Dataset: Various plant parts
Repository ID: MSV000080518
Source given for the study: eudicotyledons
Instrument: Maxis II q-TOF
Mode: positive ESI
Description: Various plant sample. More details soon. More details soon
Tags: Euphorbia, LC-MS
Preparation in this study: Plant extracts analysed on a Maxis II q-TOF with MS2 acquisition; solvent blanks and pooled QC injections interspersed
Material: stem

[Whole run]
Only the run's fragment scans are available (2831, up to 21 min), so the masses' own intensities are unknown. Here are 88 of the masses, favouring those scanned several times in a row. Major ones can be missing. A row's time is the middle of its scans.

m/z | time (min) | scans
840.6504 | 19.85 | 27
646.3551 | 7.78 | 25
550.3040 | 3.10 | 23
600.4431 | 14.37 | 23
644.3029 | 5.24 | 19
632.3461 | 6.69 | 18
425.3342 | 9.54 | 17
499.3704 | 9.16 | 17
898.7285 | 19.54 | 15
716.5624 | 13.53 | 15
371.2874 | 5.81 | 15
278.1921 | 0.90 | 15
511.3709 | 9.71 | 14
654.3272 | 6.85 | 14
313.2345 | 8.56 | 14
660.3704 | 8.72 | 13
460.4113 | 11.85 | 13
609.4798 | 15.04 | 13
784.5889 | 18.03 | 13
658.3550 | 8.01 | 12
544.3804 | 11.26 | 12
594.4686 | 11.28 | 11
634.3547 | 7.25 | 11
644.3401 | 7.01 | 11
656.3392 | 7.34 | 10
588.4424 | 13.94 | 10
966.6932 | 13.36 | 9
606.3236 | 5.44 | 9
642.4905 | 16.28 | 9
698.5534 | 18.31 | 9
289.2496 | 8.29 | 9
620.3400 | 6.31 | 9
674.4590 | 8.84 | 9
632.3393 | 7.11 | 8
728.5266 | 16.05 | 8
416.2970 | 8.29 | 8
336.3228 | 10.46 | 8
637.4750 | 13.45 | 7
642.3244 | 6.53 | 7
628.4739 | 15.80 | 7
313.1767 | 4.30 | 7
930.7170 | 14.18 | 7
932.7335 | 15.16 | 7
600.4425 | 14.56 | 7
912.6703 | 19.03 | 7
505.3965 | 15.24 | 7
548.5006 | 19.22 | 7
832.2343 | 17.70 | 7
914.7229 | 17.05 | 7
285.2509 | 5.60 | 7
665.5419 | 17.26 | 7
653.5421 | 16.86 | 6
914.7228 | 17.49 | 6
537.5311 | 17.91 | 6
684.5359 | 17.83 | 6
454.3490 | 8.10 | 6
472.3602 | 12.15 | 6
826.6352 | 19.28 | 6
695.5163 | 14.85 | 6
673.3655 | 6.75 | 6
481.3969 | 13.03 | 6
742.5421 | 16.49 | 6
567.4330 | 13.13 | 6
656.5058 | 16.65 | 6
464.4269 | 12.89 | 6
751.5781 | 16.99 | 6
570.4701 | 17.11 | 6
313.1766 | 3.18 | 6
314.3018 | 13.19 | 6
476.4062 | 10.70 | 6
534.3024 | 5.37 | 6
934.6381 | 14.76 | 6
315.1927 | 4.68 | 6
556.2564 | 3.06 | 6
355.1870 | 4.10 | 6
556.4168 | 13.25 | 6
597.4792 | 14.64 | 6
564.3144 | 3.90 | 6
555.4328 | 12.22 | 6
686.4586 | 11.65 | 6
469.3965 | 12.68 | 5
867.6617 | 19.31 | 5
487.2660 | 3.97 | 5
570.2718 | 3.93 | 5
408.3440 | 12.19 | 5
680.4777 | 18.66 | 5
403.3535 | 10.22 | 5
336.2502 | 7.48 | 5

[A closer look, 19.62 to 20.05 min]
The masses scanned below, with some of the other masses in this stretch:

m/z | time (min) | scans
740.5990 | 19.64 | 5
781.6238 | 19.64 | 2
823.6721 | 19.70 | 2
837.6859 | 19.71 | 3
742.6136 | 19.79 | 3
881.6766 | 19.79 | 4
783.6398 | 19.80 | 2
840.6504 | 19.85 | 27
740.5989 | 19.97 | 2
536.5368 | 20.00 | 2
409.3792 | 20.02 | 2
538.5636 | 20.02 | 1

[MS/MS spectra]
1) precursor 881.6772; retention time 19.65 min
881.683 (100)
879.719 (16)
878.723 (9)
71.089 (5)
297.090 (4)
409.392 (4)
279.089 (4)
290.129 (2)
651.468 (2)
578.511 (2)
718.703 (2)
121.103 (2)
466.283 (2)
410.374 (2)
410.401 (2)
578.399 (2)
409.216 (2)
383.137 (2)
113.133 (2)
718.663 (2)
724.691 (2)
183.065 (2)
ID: Best ion formula, uncertain: C50H93N2O10+. Another ion of the same compound would help confirm this. Estimated probability 0.69.
Peak assignments: 113.133: C8H17+ | 183.065: C9H11O4+ | 410.401: C26H52NO2+ | 466.283: C25H40NO7+ | 578.399: C33H56NO7+ | 578.511: C36H68NO4+ | 718.663: C46H88NO4+ | 718.703: C47H92NO3+ | 881.683: C50H93N2O10+ (precursor)

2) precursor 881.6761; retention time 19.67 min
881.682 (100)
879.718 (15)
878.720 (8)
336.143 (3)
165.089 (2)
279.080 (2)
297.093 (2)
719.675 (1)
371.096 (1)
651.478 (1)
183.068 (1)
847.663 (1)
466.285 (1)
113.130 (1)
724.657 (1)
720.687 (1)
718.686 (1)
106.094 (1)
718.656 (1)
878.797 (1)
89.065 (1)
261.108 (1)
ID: Best ion formula, uncertain: C50H93N2O10+. Another ion of the same compound would help confirm this.

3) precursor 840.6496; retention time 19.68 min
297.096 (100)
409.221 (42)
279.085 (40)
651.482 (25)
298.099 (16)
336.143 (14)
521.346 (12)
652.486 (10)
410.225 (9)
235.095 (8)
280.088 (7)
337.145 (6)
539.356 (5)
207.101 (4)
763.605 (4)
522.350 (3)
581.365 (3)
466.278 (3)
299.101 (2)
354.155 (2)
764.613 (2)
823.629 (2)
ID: Likely formula C48H86O10 ([M+NH4]+, ion C48H90NO10+). Estimated probability 0.81.
Peak assignments: 207.101: C12H15O3+ | 235.095: C13H15O4+ | 279.085: C14H15O6+ | 297.096: C14H17O7+ | 336.143: C17H22NO6+ | 409.221: C22H33O7+ | 539.356: C30H51O8+ | 651.482: C38H67O8+

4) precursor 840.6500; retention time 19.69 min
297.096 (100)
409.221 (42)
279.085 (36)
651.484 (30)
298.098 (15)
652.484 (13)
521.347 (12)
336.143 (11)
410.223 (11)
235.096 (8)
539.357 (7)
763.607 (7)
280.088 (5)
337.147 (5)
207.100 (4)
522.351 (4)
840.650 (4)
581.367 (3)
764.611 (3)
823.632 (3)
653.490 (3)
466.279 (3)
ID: Likely formula C48H86O10 ([M+NH4]+, ion C48H90NO10+). Estimated probability 0.81.
Peak assignments: 207.100: C12H15O3+ | 235.096: C13H15O4+ | 279.085: C14H15O6+ | 297.096: C14H17O7+ | 336.143: C17H22NO6+ | 409.221: C22H33O7+ | 539.357: C30H51O8+ | 651.484: C38H67O8+ | 652.484: C37H66NO8+ | 763.607: C46H83O8+ | 840.650: C48H90NO10+ (precursor)

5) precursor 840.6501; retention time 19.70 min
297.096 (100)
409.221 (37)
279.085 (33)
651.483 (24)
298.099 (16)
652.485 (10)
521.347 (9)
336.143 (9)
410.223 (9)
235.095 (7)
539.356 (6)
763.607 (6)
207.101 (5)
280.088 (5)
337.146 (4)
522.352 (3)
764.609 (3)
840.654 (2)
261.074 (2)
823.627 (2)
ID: Likely formula C48H86O10 ([M+NH4]+, ion C48H90NO10+). Estimated probability 0.81.
Peak assignments: 207.101: C12H15O3+ | 235.095: C13H15O4+ | 279.085: C14H15O6+ | 297.096: C14H17O7+ | 336.143: C17H22NO6+ | 409.221: C22H33O7+ | 539.356: C30H51O8+ | 651.483: C38H67O8+ | 763.607: C46H83O8+ | 840.654: C48H90NO10+ (precursor)

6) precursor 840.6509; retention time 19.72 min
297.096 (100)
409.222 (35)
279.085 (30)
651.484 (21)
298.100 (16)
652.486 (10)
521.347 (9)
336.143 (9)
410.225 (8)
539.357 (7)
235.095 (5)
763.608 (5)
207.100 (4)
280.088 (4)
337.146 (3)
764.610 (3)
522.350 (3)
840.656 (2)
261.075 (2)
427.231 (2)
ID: Likely formula C48H86O10 ([M+NH4]+, ion C48H90NO10+). Estimated probability 0.81.
Peak assignments: 207.100: C12H15O3+ | 235.095: C13H15O4+ | 279.085: C14H15O6+ | 297.096: C14H17O7+ | 336.143: C17H22NO6+ | 409.222: C22H33O7+ | 539.357: C30H51O8+ | 651.484: C38H67O8+ | 763.608: C46H83O8+ | 840.656: C48H90NO10+ (precursor)

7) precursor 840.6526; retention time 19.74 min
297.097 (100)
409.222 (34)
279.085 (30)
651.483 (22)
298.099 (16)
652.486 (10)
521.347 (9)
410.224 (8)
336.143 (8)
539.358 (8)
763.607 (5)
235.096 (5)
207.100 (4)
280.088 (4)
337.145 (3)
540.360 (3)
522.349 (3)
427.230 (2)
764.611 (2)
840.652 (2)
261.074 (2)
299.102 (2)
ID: Likely formula C48H86O10 ([M+NH4]+, ion C48H90NO10+). Estimated probability 0.81.
Peak assignments: 207.100: C12H15O3+ | 235.096: C13H15O4+ | 279.085: C14H15O6+ | 297.097: C14H17O7+ | 336.143: C17H22NO6+ | 409.222: C22H33O7+ | 539.358: C30H51O8+ | 651.483: C38H67O8+ | 763.607: C46H83O8+ | 840.652: C48H90NO10+ (precursor)

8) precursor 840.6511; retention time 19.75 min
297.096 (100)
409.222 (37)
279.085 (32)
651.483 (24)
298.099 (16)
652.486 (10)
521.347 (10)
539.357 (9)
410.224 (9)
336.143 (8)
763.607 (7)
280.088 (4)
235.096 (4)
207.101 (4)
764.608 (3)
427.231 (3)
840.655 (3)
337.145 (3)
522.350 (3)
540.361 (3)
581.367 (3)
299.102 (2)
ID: Likely formula C48H86O10 ([M+NH4]+, ion C48H90NO10+). Estimated probability 0.81.
Peak assignments: 279.085: C14H15O6+ | 297.096: C14H17O7+ | 336.143: C17H22NO6+ | 409.222: C22H33O7+ | 539.357: C30H51O8+ | 651.483: C38H67O8+ | 763.607: C46H83O8+ | 840.655: C48H90NO10+ (precursor)

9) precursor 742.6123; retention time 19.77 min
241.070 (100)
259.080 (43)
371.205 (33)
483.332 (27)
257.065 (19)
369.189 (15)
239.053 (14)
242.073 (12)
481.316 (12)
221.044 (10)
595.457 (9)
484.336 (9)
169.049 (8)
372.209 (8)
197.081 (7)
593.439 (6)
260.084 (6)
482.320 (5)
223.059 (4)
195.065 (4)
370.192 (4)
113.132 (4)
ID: Formula candidates: C42H84N3O5S+, score 0.14. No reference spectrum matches.

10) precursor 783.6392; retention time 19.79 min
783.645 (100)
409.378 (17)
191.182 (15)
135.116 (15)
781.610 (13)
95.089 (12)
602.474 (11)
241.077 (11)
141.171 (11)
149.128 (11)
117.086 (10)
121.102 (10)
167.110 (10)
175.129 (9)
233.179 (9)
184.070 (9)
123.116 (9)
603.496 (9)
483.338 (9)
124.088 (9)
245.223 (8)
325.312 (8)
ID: Lipid: SM 40:3;O2 (C45H87N2O6P, [M+H]+).
Peak assignments: 121.102: C9H13+ | 123.116: C9H15+ | 135.116: C10H15+ | 149.128: C6H17N2O2+ | 245.223: C13H29N2O2+ | 325.312: C21H41O2+

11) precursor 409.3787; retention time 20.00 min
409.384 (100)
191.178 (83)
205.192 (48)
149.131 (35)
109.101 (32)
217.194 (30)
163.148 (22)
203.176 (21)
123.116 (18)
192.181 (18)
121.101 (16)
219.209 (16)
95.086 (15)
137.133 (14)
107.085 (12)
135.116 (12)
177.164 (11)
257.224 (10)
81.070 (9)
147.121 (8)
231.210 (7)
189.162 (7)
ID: Ion formula C30H49+; adduct and structure open. This scan alone may not settle the call. Estimated probability 0.94.
Peak assignments: 81.070: C6H9+ | 95.086: C7H11+ | 107.085: C8H11+ | 109.101: C8H13+ | 121.101: C9H13+ | 123.116: C9H15+ | 135.116: C10H15+ | 137.133: C10H17+ | 149.131: C11H17+ | 163.148: C12H19+ | 177.164: C13H21+ | 189.162: C14H21+ | 191.178: C14H23+ | 205.192: C15H25+ | 217.194: C16H25+ | 219.209: C16H27+ | 231.210: C17H27+ | 257.224: C19H29+ | 409.384: C30H49+ (precursor)

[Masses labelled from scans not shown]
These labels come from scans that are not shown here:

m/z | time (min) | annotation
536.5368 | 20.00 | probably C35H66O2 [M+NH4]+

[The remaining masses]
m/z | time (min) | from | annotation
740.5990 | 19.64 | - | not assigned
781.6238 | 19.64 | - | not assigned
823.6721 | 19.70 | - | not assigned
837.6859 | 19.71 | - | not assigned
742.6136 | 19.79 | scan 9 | not assigned
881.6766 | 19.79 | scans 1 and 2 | tentatively C50H93N2O10+
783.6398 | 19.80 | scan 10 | SM 40:3;O2, C45H87N2O6P [M+H]+
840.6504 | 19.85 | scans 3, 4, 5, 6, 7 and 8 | probably C48H86O10 [M+NH4]+
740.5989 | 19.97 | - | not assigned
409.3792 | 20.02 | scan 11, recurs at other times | probably C30H49+ (perhaps background, or a peak's tail)
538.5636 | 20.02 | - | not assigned